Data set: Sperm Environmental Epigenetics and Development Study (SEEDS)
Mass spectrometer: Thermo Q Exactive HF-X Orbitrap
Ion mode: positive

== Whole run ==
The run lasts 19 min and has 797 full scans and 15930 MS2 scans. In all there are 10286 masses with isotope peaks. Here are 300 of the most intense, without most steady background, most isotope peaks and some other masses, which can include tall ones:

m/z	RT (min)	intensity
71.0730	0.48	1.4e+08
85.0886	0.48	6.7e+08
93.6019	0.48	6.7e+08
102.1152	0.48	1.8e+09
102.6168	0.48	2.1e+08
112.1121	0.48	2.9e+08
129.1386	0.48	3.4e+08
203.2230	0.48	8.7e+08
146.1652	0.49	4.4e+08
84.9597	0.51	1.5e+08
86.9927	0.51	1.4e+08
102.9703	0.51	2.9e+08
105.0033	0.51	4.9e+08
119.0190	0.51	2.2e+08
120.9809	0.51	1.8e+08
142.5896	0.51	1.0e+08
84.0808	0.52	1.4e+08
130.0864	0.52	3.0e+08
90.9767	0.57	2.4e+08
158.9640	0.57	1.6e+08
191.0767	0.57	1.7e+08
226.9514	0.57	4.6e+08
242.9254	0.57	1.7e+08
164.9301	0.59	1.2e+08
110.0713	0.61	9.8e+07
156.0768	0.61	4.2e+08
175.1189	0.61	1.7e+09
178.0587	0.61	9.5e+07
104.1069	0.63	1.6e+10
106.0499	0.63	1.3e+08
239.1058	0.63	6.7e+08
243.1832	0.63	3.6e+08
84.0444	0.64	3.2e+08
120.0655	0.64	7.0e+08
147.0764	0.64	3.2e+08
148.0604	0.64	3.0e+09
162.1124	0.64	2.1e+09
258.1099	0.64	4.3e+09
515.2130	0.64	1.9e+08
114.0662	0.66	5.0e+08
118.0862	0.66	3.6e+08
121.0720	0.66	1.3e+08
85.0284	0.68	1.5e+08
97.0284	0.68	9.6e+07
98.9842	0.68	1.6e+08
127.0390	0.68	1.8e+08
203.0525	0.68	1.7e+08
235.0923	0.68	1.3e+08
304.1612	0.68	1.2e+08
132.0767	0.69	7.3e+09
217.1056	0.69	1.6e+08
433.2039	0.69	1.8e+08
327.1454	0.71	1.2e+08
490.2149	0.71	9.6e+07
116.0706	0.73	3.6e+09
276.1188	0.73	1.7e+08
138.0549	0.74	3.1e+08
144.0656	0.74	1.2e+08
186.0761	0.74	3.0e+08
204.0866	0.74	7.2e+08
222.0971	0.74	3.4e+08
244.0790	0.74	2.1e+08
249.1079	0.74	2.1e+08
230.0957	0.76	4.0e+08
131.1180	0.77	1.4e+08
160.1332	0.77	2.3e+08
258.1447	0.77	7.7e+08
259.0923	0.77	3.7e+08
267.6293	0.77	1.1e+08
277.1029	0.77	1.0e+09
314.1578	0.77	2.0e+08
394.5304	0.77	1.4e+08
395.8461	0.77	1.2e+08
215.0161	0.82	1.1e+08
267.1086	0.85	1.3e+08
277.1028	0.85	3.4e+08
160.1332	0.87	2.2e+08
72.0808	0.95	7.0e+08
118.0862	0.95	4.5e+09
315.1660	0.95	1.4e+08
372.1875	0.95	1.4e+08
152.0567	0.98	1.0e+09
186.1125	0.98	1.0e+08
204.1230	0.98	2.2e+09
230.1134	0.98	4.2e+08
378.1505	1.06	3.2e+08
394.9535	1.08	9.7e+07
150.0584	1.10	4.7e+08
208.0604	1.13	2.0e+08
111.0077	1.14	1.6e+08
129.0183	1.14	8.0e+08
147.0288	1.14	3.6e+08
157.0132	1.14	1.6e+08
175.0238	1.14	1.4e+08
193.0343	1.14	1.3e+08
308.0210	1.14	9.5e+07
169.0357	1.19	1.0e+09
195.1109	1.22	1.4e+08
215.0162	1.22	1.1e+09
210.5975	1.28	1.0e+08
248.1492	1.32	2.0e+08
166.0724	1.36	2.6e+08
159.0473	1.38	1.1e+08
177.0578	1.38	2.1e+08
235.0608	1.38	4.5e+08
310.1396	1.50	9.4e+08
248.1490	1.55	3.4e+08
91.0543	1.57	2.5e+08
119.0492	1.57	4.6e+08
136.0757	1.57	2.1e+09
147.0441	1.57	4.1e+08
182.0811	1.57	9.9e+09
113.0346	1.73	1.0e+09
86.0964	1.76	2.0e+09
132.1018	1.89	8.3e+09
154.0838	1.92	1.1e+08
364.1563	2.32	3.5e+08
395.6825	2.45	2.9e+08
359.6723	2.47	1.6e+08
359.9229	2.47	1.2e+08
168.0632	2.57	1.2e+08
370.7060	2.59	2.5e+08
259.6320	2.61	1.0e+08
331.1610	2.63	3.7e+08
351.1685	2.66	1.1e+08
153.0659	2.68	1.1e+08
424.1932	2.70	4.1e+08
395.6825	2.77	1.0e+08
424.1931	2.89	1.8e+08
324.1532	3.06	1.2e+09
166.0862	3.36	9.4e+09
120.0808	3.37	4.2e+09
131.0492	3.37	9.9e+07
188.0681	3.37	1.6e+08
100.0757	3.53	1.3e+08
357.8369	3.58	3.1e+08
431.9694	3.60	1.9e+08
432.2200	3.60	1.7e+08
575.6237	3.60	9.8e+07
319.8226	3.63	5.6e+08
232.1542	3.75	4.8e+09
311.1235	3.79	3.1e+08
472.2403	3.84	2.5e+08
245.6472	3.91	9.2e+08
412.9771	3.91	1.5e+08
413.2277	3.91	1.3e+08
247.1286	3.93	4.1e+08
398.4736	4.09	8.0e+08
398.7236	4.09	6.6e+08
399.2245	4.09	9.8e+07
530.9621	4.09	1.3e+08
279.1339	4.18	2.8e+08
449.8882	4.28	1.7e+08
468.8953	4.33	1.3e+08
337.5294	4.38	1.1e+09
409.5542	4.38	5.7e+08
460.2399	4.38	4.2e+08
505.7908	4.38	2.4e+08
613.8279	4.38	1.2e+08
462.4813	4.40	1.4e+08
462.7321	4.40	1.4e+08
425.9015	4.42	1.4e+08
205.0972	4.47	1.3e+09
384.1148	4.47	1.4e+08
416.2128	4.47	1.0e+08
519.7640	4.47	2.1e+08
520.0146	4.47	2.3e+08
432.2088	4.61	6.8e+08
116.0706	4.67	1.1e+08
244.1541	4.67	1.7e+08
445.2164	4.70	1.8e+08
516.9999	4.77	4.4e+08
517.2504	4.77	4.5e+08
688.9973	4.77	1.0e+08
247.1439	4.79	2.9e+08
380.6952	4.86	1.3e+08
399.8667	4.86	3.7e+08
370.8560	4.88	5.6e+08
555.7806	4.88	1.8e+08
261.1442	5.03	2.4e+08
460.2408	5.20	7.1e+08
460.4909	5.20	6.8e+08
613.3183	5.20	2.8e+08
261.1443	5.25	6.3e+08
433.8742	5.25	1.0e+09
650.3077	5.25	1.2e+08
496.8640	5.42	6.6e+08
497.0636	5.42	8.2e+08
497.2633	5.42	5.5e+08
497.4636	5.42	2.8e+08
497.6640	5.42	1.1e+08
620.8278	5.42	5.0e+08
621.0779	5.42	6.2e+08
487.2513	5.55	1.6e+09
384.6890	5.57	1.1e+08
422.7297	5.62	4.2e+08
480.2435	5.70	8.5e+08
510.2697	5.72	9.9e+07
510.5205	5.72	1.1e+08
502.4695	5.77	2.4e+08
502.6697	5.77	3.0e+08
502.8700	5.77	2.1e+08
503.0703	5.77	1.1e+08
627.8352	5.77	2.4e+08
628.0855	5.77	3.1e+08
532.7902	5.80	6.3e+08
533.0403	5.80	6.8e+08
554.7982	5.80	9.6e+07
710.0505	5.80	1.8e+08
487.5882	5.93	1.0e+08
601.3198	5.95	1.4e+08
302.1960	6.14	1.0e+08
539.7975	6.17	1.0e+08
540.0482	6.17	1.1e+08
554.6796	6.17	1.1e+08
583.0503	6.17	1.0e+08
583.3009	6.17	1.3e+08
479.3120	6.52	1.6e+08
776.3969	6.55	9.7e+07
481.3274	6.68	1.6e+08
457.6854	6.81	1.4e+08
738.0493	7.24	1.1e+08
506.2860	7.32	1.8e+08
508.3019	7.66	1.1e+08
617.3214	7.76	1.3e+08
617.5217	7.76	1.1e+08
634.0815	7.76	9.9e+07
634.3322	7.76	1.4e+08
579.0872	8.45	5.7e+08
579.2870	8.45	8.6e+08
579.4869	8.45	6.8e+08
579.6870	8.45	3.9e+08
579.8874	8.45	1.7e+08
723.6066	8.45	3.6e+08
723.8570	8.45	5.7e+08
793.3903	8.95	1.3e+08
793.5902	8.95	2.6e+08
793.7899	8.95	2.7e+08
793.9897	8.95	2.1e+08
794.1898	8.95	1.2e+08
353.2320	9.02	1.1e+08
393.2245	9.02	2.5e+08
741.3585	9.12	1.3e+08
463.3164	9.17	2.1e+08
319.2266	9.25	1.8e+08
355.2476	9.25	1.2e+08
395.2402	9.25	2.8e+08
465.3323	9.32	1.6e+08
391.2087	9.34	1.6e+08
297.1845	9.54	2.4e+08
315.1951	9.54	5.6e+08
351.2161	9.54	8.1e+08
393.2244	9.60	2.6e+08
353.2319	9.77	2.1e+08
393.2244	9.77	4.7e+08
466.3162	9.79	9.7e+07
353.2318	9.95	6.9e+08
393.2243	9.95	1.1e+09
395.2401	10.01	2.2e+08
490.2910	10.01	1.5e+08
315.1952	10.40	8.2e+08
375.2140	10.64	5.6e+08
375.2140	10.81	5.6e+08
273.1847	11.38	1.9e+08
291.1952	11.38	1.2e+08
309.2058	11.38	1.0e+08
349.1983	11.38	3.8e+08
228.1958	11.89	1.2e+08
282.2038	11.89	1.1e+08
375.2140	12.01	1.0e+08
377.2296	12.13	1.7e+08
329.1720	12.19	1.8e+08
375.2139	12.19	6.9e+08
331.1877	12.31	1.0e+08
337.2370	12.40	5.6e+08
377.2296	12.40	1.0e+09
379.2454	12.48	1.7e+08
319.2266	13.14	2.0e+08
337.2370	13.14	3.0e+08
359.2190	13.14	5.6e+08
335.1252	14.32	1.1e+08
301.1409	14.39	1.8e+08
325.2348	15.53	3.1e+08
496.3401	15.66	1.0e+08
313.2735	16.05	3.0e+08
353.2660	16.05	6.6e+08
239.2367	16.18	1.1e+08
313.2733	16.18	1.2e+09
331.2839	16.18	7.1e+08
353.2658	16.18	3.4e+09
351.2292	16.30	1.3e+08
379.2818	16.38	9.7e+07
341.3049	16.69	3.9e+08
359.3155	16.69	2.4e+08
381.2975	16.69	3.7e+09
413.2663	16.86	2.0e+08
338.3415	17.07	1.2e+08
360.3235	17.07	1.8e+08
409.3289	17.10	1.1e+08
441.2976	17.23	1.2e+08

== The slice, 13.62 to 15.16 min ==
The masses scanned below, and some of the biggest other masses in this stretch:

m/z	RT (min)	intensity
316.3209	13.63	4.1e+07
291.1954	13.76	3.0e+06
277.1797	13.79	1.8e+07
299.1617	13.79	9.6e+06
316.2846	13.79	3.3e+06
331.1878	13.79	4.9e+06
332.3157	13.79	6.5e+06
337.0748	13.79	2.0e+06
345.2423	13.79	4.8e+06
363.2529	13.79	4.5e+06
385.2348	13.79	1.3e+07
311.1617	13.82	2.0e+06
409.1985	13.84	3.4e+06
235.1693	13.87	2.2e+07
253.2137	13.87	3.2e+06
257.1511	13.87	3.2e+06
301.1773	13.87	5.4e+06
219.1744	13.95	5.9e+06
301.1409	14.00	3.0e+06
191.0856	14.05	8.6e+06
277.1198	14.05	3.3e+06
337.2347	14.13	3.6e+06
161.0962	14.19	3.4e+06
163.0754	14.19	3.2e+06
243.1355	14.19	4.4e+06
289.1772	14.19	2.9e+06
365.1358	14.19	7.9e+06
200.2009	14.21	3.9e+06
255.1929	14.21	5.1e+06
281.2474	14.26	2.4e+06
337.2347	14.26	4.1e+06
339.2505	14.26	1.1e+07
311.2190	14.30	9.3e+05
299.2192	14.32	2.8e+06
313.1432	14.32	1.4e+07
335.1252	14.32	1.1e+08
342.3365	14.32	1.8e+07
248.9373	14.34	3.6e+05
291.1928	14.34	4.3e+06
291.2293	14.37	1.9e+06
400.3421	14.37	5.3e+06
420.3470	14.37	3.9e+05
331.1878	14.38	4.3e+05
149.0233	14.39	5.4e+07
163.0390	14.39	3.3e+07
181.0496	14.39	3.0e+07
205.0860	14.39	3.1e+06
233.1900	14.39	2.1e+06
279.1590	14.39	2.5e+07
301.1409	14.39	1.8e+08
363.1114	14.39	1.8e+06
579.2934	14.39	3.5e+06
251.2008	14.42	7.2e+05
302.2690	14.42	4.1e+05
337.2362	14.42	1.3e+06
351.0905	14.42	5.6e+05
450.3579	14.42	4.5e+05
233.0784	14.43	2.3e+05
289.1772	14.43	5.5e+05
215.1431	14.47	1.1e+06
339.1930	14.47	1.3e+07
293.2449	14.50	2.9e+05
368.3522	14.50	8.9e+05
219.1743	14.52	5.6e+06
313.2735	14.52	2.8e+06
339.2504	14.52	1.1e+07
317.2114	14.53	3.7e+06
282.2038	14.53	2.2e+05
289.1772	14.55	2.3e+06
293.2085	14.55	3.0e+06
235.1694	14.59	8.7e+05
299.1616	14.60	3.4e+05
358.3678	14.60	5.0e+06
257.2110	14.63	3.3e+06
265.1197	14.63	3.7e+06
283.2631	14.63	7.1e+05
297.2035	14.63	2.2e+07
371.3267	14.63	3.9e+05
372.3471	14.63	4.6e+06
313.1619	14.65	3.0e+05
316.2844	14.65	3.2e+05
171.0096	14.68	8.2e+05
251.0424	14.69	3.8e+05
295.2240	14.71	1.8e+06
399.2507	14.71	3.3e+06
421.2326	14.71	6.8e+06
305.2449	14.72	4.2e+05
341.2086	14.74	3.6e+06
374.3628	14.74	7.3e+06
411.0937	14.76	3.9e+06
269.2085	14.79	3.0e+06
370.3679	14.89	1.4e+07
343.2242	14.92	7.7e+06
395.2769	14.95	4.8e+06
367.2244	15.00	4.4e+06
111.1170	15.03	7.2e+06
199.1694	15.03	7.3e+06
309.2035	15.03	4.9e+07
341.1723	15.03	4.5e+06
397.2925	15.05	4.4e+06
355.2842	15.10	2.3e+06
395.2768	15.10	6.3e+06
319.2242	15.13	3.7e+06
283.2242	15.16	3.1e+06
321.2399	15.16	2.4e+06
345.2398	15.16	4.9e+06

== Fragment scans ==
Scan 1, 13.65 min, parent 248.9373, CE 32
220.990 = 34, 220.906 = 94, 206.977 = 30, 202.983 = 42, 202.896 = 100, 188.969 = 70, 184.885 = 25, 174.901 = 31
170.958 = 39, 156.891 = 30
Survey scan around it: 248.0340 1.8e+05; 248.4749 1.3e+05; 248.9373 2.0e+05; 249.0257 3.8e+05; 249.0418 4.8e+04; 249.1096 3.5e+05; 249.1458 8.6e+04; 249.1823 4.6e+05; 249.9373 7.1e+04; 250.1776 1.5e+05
Likely inorganic or metal-containing ion. Confidence 0.80. The spectrum may be mixed.

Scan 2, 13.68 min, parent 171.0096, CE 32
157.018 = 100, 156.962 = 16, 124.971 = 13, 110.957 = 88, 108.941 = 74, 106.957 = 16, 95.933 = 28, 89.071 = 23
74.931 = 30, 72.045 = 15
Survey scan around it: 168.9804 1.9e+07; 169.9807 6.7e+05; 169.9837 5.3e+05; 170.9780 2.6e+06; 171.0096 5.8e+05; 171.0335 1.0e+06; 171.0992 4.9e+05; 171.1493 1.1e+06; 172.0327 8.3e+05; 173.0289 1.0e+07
Likely inorganic or metal-containing ion. Confidence 0.80. The spectrum may be mixed.

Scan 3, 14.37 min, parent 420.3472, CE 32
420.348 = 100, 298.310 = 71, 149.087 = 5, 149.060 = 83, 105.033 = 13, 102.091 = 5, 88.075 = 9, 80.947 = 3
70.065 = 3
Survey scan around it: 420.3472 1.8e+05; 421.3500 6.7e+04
C26H46NO3+; most likely C26H45NO3 as [M+H]+. No structure assigned. Confidence 0.87. Class: Benzene and substituted derivatives.
Annotated peaks: m/z 420.348 precursor; m/z 298.310 C19H40NO+ loss of C7H6O2; m/z 149.060 C9H9O2+; m/z 105.033 C7H5O+; m/z 102.091 C5H12NO+; m/z 88.075 C4H10NO+; m/z 70.065 C4H8N+
Possible structures for C26H45NO3 [M+H]+ (probability): CCCCCCCCCCCCCCCN(CCO)CCOC(=O)c1ccccc1 (in silico): 23%; other: 77%

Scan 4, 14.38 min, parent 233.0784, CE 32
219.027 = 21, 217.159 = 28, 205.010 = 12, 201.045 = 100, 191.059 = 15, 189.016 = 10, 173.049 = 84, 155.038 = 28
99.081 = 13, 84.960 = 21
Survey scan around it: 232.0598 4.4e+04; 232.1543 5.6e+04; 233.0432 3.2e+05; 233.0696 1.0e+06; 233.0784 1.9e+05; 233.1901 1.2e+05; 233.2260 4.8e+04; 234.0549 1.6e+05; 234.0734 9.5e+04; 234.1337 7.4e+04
Low-mass fragments fit 99.081 C6H11O+. No confident formula. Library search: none. The spectrum may be mixed.

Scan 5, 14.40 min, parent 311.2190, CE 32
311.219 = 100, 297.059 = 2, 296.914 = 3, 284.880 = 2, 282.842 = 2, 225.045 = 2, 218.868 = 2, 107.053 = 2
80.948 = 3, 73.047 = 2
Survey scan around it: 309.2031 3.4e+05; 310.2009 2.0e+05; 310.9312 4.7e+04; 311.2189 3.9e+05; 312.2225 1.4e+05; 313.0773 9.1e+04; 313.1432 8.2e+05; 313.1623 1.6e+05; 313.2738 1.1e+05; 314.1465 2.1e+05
Tentative composition C16H32NaO4+. This scan alone may not settle the call.

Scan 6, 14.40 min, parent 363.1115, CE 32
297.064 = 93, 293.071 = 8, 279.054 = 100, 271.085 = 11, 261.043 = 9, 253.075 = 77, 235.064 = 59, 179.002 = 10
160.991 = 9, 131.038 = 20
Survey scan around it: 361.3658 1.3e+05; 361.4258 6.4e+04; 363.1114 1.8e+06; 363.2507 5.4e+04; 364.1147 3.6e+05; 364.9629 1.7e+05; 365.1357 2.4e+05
Likely metal adduct ion. Confidence 0.61.

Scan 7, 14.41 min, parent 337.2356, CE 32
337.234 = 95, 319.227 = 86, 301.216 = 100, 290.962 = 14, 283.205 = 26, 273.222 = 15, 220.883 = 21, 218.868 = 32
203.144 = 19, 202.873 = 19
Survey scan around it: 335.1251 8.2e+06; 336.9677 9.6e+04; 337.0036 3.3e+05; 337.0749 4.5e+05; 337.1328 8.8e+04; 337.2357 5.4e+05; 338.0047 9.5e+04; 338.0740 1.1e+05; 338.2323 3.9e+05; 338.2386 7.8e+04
No confident formula. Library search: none. The spectrum may be mixed.

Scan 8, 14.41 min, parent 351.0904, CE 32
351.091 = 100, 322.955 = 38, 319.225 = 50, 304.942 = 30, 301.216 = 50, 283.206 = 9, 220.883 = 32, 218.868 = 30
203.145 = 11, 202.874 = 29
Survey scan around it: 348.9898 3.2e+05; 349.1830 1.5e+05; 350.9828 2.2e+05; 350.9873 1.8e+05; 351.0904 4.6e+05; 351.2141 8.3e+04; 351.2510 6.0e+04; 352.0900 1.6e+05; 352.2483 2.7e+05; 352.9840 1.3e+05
No confident formula. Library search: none. The spectrum may be mixed.

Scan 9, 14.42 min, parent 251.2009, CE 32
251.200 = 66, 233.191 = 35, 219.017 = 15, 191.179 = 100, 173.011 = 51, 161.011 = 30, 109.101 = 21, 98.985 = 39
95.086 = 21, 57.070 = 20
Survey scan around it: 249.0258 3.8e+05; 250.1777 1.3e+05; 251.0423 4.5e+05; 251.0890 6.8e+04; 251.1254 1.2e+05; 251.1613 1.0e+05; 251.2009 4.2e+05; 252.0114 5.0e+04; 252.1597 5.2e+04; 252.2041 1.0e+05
Composition C16H27O2+; not identified further. Another ion of the same compound would help confirm this. Confidence 0.94.
Annotated peaks: m/z 251.200 precursor; m/z 233.191 C16H25O+ loss of H2O; m/z 191.179 C14H23+ loss of C2H4O2; m/z 109.101 C8H13+ loss of C8H14O2; m/z 95.086 C7H11+ loss of C9H16O2; m/z 57.070 C4H9+ loss of C12H18O2

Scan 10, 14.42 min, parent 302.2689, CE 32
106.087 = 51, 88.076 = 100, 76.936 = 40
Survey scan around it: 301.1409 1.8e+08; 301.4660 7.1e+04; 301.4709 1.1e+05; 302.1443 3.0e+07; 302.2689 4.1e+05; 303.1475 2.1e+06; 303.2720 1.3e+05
Composition C17H36NO3+; not identified further. Confidence 0.95.
Annotated peaks: m/z 106.087 C4H12NO2+ loss of C13H24O; m/z 88.076 C4H10NO+

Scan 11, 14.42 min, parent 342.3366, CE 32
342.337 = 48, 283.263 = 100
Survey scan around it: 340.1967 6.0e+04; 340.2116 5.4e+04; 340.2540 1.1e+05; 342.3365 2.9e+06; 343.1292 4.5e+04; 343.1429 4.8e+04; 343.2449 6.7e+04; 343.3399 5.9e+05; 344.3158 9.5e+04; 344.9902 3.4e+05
Tentatively hexadecanoylcholine, CCCCCCCCCCCCCCCC(=O)OCC[N+](C)(C)C or a related isomer (C21H44NO2, [M]+). Confidence 0.52. Class: Organonitrogen compounds.
Annotated peaks: m/z 342.337 precursor; m/z 283.263 C18H35O2+ loss of C3H9N
Possible structures for C21H44NO2 [M]+ (probability): hexadecanoylcholine, CCCCCCCCCCCCCCCC(=O)OCC[N+](C)(C)C: 41%; other: 59%

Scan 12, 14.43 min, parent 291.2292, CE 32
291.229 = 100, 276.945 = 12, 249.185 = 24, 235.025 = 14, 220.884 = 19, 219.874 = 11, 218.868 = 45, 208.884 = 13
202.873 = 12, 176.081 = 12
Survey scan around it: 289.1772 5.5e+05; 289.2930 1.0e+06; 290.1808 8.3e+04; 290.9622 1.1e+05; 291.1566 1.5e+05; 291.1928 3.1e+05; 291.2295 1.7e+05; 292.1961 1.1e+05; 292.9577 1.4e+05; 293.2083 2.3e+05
Composition C17H32NaO2+; not identified further. Another ion of the same compound would help confirm this. The spectrum may be mixed.

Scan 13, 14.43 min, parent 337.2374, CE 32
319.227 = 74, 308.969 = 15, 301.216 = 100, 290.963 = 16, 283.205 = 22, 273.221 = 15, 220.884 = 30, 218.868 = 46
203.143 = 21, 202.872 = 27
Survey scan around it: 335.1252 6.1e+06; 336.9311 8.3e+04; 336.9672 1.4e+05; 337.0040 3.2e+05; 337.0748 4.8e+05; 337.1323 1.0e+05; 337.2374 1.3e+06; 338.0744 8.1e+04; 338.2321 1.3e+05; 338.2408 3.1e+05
C20H33O4+; most likely C20H32O4 as [M+H]+. No structure assigned. Confidence 0.85.
Annotated peaks: m/z 319.227 C20H31O3+ loss of H2O; m/z 301.216 C20H29O2+ loss of 2 H2O; m/z 283.205 C20H27O+ loss of 3 H2O; m/z 273.221 C19H29O+ loss of CH2O2 + H2O; m/z 203.143 C14H19O+ loss of C6H14O3
Possible structures for C20H32O4 [M+H]+ (probability): Prostaglandin A1, CCCCCC(O)C=CC1C=CC(=O)C1CCCCCCC(=O)O: 15%; Bicyclo Prostaglandin E1, CCCCC1C(=O)CCC2C(CCCCCCC(=O)O)C(=O)CC12: 15%; other: 70%

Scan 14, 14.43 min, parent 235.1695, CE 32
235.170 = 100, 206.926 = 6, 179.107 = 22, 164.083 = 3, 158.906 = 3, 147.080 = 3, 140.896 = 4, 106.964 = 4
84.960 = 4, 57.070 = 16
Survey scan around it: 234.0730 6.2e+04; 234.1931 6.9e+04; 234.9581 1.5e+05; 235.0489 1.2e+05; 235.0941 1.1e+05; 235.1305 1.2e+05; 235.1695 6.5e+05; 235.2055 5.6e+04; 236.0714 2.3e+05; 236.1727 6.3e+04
Tentative composition C15H23O2+. Confidence 0.86.
Annotated peaks: m/z 235.170 precursor; m/z 179.107 C11H15O2+ loss of C4H8; m/z 164.083 C10H12O2+•; m/z 147.080 C10H11O+ loss of C5H12O; m/z 57.070 C4H9+ loss of C11H14O2
Possible structures for C15H22O2 [M+H]+ (probability): 3,5-Ditert-butyl-4-hydroxybenzaldehyde, CC(C)(C)c1cc(C=O)cc(C(C)(C)C)c1O: 14%; 3,5-Di-tert-butylsalicylaldehyde, CC(C)(C)c1cc(C=O)c(O)c(C(C)(C)C)c1: 8%; other: 78%

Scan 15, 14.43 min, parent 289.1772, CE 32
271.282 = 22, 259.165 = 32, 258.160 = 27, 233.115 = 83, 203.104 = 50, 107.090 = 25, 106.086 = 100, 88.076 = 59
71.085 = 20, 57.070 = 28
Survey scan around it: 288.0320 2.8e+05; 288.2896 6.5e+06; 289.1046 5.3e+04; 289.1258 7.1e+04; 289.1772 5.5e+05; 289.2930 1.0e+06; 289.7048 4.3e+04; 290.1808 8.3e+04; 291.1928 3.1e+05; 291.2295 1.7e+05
Precursor loses C4H8 to 233.115. Low-mass fragments fit 106.086 C4H12NO2+, 88.076 C4H10NO+, 71.085 C5H11+, 57.070 C4H9+. No confident formula. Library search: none. The spectrum may be mixed.

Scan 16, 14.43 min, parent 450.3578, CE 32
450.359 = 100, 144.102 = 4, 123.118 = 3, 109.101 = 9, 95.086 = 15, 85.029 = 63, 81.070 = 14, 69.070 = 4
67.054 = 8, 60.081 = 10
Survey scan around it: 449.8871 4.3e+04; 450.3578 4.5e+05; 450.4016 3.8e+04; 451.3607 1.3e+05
Composition C27H48NO4+; not identified further. Confidence 1.00. Class: Fatty Acyls.
Annotated peaks: m/z 450.359 precursor; m/z 144.102 C7H14NO2+; m/z 123.118 C9H15+; m/z 109.101 C8H13+; m/z 95.086 C7H11+; m/z 85.029 C4H5O2+; m/z 81.070 C6H9+; m/z 69.070 C5H9+; m/z 67.054 C5H7+; m/z 60.081 C3H10N+

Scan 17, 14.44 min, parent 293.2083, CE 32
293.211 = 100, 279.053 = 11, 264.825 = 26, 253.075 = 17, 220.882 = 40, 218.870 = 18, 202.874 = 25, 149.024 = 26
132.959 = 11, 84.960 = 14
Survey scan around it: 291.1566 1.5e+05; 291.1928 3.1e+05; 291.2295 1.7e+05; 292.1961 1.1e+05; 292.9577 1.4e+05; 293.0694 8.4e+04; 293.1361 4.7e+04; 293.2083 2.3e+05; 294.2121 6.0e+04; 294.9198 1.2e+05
Likely inorganic or metal-containing ion. This scan alone may not settle the call. Confidence 0.78. The spectrum may be mixed.

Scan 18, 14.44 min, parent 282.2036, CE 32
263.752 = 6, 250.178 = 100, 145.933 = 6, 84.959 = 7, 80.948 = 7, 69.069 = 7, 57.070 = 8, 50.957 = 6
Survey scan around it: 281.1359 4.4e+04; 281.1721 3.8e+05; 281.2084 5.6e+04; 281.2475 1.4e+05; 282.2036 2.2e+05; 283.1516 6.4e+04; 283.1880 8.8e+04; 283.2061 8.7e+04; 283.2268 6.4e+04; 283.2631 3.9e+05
Precursor loses CH4O to 250.178. Low-mass fragments fit 69.069 C5H9+, 57.070 C4H9+. No confident formula. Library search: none.

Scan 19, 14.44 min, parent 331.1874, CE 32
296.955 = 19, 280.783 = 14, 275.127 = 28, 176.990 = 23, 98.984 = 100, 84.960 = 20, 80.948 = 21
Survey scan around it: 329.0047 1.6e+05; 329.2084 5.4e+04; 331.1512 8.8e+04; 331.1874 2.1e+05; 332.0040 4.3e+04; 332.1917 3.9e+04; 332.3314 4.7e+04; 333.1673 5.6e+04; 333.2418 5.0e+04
Composition C18H28NaO4+; not identified further. This scan alone may not settle the call.

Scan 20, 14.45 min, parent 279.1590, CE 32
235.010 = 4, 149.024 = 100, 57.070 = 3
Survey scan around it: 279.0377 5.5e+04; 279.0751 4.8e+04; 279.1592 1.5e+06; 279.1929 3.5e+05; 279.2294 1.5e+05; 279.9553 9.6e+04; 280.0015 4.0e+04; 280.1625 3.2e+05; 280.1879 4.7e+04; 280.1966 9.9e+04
Tentatively Dibutyl phthalate, CCCCOC(=O)c1ccccc1C(=O)OCCCC or a related isomer (C16H22O4, [M+H]+). Confidence 0.60. Class: Benzene and substituted derivatives.
Annotated peaks: m/z 149.024 C8H5O3+ loss of C8H18O
Possible structures for C16H22O4 [M+H]+ (probability): Dibutyl phthalate, CCCCOC(=O)c1ccccc1C(=O)OCCCC: 39%; Butyl isobutyl phthalate, CCCCOC(=O)c1ccccc1C(=O)OCC(C)C: 18%; O=C1CCC2(CC1)OOC1(O2)C2CC3CC(C2)CC1C3: 7%; Octyl hydrogen phthalate, CCCCCCCCOC(=O)c1ccccc1C(=O)O: 5%; Diisobutyl phthalate, CC(C)COC(=O)c1ccccc1C(=O)OCC(C)C: 4%; other: 27%

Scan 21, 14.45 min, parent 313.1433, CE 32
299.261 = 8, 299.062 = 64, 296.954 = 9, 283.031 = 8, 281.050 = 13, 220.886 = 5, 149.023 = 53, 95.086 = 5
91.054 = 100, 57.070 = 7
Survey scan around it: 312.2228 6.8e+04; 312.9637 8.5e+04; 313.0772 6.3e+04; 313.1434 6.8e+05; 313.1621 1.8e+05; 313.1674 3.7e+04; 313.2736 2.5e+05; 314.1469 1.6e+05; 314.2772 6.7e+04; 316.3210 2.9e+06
Low-mass fragments fit 95.086 C7H11+, 91.054 C7H7+, 57.070 C4H9+. No confident formula. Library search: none.

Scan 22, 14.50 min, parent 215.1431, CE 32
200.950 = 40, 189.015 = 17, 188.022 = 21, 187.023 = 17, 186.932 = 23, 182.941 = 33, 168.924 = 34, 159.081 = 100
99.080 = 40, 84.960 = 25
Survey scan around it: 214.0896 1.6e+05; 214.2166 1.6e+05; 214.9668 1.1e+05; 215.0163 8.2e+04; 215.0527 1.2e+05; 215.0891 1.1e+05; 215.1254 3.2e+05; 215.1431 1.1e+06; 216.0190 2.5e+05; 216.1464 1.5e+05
Tentative composition C15H19O+. May be an in-source fragment.

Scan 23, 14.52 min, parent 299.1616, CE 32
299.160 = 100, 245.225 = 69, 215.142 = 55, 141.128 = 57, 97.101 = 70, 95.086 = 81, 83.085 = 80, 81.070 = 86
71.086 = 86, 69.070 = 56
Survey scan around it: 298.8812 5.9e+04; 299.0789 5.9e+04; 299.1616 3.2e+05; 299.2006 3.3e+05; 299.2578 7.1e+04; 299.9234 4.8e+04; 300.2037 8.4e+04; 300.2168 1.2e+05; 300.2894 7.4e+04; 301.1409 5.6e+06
Composition C17H24NaO3+; not identified further. Another ion of the same compound would help confirm this. Confidence 0.92.
Annotated peaks: m/z 299.160 precursor; m/z 215.142 C15H19O+ loss of C2H5NaO2; m/z 141.128 C9H17O+ loss of C8H7NaO2; m/z 97.101 C7H13+; m/z 95.086 C7H11+; m/z 83.085 C6H11+; m/z 81.070 C6H9+; m/z 71.086 C5H11+; m/z 69.070 C5H9+

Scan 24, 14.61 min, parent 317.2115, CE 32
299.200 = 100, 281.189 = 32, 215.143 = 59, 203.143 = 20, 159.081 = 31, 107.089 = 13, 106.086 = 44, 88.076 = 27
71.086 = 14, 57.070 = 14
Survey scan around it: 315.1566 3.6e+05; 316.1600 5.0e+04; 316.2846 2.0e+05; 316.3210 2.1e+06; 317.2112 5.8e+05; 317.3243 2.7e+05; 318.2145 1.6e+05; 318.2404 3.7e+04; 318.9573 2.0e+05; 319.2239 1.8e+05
Composition C20H29O3+; not identified further. Confidence 1.00.
Annotated peaks: m/z 299.200 C20H27O2+ loss of H2O; m/z 281.189 C20H25O+ loss of 2 H2O; m/z 215.143 C15H19O+ loss of C5H10O2; m/z 203.143 C14H19O+ loss of C6H10O2; m/z 159.081 C11H11O+ loss of C9H18O2; m/z 71.086 C5H11+; m/z 57.070 C4H9+
Possible structures (probability): 15-deoxy-PGJ2, CCCCCC=CC=C1C(=O)C=CC1CC=CCCCC(=O)O as [M+H]+: 27%; delta-12-PGJ2 (LMFA03010020), CCCCCC(O)CC=C1C(=O)C=CC1CC=CCCCC(=O)O as [M+H-H2O]+: 11%; Prostaglandin E2, CCCCCC(O)C=CC1C(O)CC(=O)C1CC=CCCCC(=O)O as [M+H-2H2O]+: 9%; 15-deoxy-Delta(12,14)-prostaglandin A2, CCCCCC=CC=C1C=CC(=O)C1CC=CCCCC(=O)O as [M+H]+: 7%; other: 46%

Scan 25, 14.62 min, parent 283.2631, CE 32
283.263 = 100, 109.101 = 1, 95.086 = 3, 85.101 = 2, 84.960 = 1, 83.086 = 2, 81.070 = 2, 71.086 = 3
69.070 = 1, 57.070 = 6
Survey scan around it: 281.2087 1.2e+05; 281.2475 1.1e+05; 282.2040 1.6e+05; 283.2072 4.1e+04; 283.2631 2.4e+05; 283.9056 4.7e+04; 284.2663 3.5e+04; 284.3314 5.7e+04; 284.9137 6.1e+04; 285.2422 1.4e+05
Composition C18H35O2+; not identified further. May be an in-source fragment. Confidence 1.00.
Annotated peaks: m/z 283.263 precursor; m/z 109.101 C8H13+ loss of C10H22O2; m/z 95.086 C7H11+ loss of C11H24O2; m/z 85.101 C6H13+ loss of C12H22O2; m/z 83.086 C6H11+; m/z 81.070 C6H9+; m/z 71.086 C5H11+; m/z 69.070 C5H9+; m/z 57.070 C4H9+

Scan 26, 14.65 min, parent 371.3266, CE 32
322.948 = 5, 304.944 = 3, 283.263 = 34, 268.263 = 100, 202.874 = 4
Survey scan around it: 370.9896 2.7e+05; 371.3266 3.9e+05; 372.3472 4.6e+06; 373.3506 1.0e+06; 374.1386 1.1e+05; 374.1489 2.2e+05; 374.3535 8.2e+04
Composition C21H43N2O3+; not identified further. Confidence 1.00.
Annotated peaks: m/z 283.263 C18H35O2+ loss of C3H8N2O; m/z 268.263 C17H34NO+ loss of C4H9NO2

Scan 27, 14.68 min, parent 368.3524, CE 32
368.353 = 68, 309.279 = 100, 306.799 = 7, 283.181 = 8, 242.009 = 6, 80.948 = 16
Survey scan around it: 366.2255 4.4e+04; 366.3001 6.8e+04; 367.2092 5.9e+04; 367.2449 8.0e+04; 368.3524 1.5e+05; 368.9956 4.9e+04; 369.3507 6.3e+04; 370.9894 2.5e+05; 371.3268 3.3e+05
Composition C23H46NO2+; not identified further. Confidence 0.98.
Annotated peaks: m/z 368.353 precursor; m/z 309.279 C20H37O2+ loss of C3H9N

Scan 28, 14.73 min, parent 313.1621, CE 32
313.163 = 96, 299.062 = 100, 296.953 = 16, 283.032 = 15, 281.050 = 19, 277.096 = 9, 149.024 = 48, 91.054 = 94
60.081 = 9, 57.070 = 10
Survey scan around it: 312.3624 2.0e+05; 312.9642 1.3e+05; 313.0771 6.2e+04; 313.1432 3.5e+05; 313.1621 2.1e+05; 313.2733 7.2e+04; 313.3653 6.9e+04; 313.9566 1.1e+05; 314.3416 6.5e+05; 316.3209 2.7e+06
Low-mass fragments fit 91.054 C7H7+, 60.081 C3H10N+, 57.070 C4H9+. No confident formula. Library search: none. The spectrum may be mixed.

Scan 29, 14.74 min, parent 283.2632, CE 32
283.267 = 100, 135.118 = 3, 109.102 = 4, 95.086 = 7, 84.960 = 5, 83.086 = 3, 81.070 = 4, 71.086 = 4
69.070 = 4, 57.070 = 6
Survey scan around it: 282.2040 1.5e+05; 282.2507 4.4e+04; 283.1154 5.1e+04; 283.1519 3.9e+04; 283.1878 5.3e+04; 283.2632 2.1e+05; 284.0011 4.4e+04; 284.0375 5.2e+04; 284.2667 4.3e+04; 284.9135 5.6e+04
Low-mass fragments fit 95.086 C7H11+, 83.086 C6H11+, 81.070 C6H9+, 71.086 C5H11+, 69.070 C5H9+, 57.070 C4H9+. No confident formula. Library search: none. The spectrum may be mixed.

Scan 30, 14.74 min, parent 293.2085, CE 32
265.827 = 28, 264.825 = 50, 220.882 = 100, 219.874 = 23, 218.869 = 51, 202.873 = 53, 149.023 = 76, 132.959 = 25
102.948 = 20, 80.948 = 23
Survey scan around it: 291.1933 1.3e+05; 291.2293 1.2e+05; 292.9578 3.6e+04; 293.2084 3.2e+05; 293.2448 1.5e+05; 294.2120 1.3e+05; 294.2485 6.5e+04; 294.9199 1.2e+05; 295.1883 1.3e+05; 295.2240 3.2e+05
Likely inorganic or metal-containing ion. Confidence 0.80.

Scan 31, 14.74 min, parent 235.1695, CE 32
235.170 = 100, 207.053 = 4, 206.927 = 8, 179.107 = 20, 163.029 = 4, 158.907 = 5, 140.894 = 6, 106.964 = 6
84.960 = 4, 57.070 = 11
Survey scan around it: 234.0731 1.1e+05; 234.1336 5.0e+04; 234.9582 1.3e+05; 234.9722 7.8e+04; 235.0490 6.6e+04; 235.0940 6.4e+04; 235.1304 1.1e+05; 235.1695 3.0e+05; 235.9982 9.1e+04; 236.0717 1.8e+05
Composition C15H23O2+; not identified further. The spectrum may be mixed.

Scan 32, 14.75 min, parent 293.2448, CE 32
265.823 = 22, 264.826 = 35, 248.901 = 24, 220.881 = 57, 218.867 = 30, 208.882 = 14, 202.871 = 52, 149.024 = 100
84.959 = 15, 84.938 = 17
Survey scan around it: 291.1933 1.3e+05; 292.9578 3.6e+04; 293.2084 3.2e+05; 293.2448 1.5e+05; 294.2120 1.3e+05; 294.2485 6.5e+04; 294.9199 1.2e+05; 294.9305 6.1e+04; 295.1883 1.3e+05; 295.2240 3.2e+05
Likely inorganic or metal-containing ion. Confidence 0.80. The spectrum may be mixed.

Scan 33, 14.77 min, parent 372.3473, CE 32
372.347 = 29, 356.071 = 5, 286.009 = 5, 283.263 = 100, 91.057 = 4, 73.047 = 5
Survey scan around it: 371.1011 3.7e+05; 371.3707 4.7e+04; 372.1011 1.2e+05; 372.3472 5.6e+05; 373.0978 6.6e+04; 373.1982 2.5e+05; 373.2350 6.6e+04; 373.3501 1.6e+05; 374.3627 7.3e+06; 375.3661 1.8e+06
Tentative composition C22H46NO3+. This scan alone may not settle the call. Confidence 0.88.
Annotated peaks: m/z 372.347 precursor; m/z 283.263 C18H35O2+ loss of C4H11NO

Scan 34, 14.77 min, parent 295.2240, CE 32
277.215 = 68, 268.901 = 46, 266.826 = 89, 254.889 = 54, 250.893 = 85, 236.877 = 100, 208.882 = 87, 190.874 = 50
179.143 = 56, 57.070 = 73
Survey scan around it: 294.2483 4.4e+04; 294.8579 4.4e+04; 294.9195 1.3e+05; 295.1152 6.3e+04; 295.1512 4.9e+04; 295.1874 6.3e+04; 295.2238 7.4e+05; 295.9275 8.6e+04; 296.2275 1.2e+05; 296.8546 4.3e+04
Precursor loses H2O to 277.215. Low-mass fragments fit 57.070 C4H9+. No confident formula. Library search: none.

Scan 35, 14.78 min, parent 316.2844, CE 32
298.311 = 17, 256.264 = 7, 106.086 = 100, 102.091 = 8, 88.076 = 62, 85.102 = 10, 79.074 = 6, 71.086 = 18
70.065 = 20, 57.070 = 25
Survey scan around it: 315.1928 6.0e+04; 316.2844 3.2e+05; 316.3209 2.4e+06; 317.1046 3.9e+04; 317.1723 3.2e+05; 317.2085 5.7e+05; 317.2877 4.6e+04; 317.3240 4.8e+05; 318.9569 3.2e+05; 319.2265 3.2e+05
C18H38NO3+; most likely C18H37NO3 as [M+H]+. No structure assigned. Confidence 0.70. The spectrum may be mixed.
Annotated peaks: m/z 256.264 C16H34NO+ loss of C2H4O2; m/z 106.086 C4H12NO2+; m/z 102.091 C5H12NO+; m/z 88.076 C4H10NO+; m/z 85.102 C6H13+; m/z 71.086 C5H11+; m/z 70.065 C4H8N+; m/z 57.070 C4H9+
Possible structures for C18H37NO3 [M+H]+ (probability): N,N-bis(2-hydroxyethyl)tetradecanamide, CCCCCCCCCCCCCC(=O)N(CCO)CCO: 25%; other: 75%

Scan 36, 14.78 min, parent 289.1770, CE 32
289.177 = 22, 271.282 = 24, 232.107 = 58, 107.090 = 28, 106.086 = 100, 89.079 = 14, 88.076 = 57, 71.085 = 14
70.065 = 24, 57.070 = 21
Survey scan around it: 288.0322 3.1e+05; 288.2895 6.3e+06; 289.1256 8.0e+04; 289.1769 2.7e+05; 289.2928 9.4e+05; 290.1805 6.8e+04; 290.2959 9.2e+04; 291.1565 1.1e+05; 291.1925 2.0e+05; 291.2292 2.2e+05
Low-mass fragments fit 106.086 C4H12NO2+, 88.076 C4H10NO+, 71.085 C5H11+, 70.065 C4H8N+, 57.070 C4H9+. No confident formula. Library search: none. The spectrum may be mixed.

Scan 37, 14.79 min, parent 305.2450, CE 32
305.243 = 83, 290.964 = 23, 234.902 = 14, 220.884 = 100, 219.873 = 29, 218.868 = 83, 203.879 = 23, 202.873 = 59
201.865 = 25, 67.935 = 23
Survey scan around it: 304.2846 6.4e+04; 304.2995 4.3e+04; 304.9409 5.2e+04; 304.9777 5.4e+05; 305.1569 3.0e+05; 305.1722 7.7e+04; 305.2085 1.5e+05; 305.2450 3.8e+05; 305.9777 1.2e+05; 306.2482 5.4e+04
Composition C18H34NaO2+; not identified further. Another ion of the same compound would help confirm this. Much of the strong signal is not assigned to this ion. The spectrum may be mixed.

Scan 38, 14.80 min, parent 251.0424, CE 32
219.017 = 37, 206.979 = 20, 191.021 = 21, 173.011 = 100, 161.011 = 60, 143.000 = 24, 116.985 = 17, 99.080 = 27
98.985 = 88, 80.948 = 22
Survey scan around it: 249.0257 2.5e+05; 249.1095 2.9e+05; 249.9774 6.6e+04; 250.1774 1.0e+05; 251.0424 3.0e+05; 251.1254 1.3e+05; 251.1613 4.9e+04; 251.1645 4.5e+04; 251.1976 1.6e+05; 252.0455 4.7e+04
Likely metal adduct ion. Confidence 0.53. The spectrum may be mixed.

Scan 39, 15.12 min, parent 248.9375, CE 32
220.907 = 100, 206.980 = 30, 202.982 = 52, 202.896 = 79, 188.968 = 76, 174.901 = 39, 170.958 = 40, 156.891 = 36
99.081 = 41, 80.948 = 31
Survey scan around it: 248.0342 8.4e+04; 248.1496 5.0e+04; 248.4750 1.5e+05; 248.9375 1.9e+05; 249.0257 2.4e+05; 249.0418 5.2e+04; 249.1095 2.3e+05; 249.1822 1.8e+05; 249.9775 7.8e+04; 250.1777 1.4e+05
Likely inorganic or metal-containing ion. Confidence 0.80. The spectrum may be mixed.

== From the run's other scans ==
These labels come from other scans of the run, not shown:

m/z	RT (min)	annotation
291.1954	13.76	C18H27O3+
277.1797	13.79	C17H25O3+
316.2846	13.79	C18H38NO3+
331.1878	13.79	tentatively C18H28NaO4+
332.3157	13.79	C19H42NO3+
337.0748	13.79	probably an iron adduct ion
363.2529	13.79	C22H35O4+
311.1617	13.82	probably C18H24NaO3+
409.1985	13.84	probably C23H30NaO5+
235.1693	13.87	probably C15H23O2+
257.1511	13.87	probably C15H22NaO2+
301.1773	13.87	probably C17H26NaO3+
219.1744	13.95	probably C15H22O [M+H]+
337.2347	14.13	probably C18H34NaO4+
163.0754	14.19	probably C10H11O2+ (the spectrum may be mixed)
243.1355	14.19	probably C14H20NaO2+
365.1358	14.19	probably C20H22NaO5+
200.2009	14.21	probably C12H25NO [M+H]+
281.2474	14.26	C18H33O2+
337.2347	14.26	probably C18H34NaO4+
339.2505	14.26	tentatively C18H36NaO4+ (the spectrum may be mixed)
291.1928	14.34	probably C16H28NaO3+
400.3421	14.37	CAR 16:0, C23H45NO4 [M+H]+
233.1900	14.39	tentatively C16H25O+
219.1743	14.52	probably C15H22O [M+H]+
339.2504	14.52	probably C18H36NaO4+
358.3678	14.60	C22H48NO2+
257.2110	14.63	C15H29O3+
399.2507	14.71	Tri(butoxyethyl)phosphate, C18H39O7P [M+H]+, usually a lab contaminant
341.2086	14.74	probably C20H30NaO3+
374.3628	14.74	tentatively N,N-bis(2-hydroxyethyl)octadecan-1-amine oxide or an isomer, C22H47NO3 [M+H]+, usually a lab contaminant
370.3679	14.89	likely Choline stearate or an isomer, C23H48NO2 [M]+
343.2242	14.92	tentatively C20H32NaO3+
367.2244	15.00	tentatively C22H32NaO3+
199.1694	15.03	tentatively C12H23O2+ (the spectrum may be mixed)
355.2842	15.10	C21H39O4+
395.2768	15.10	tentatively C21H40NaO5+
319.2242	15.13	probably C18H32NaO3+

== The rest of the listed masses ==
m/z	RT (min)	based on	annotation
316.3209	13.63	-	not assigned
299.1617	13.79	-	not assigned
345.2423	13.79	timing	probably [M+H-H2O]+ of the molecule that gives 363.2529 (C22H34O4)
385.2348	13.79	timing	probably [M+Na]+ of the molecule that gives 363.2529 (C22H34O4)
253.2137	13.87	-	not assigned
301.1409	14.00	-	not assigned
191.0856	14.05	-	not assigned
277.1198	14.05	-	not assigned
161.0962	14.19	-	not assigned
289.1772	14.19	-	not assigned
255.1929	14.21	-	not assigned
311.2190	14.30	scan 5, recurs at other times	tentatively C16H32NaO4+ (perhaps background, or a peak's tail)
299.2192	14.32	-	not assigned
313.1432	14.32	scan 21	not assigned
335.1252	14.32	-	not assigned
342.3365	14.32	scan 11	tentatively hexadecanoylcholine or an isomer, C21H44NO2 [M]+
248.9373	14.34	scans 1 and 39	probably an inorganic or metal-containing ion
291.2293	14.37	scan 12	probably C17H32NaO2+ (the spectrum may be mixed)
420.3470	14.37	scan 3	probably C26H45NO3 [M+H]+
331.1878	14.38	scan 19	probably C18H28NaO4+
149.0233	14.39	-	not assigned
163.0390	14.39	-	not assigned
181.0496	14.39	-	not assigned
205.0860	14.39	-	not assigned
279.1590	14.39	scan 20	tentatively Dibutyl phthalate or an isomer, C16H22O4 [M+H]+, usually a lab contaminant
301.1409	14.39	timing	probably [M+Na]+ of the molecule that gives 279.1590 (tentatively Dibutyl phthalate or an isomer), usually a lab contaminant
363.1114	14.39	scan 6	probably a metal adduct ion
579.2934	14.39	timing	probably [2M+Na]+ of the molecule that gives 279.1590 (tentatively Dibutyl phthalate or an isomer), usually a lab contaminant
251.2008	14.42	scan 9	probably C16H27O2+
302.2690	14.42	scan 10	C17H36NO3+
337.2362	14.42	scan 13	probably C20H32O4 [M+H]+
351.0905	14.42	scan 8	not assigned
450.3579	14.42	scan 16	C27H48NO4+
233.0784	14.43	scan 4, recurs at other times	not assigned (perhaps background, or a peak's tail)
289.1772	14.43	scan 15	not assigned
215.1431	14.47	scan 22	tentatively C15H19O+
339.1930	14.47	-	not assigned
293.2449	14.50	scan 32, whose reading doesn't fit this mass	not assigned
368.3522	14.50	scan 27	C23H46NO2+
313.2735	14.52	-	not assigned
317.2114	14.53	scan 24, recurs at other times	C20H29O3+ (perhaps background, or a peak's tail)
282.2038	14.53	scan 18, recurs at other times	not assigned (perhaps background, or a peak's tail)
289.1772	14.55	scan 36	not assigned
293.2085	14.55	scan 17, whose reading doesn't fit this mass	not assigned
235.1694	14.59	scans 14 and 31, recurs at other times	tentatively C15H23O2+ (perhaps background, or a peak's tail)
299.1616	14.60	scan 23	probably C17H24NaO3+
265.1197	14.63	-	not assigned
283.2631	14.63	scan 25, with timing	C18H35O2+, probably an in-source fragment of the molecule that gives 372.3471 (tentatively C22H46NO3+)
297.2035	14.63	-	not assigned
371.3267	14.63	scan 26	C21H43N2O3+
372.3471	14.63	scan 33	tentatively C22H46NO3+
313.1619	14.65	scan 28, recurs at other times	not assigned (perhaps background, or a peak's tail)
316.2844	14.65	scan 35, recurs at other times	probably C18H37NO3 [M+H]+ (the spectrum may be mixed) (perhaps background, or a peak's tail)
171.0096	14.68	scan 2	probably an inorganic or metal-containing ion
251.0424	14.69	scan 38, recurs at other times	probably a metal adduct ion (perhaps background, or a peak's tail)
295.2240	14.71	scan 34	not assigned
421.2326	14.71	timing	probably [M+Na]+ of the molecule that gives 399.2507 (Tri(butoxyethyl)phosphate), usually a lab contaminant
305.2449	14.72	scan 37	probably C18H34NaO2+ (the spectrum may be mixed)
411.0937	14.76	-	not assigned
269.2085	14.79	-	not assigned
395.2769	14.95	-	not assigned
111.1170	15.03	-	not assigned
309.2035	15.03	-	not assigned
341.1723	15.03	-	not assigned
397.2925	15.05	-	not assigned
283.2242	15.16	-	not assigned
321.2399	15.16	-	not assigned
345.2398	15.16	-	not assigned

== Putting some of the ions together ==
- At 13.79 min, 3 masses probably come from one molecule, C22H34O4: 363.2529 [M+H]+, 385.2348 [M+Na]+ and 345.2423 [M+H-H2O]+.
- At 14.39 min, 3 masses probably come from one molecule, tentatively Dibutyl phthalate or an isomer (C16H22O4), usually a lab contaminant: 279.1590 [M+H]+, 301.1409 [M+Na]+ and 579.2934 [2M+Na]+.
- At 14.71 min, 2 masses probably come from one molecule, Tri(butoxyethyl)phosphate (C18H39O7P), usually a lab contaminant: 399.2507 [M+H]+ and 421.2326 [M+Na]+.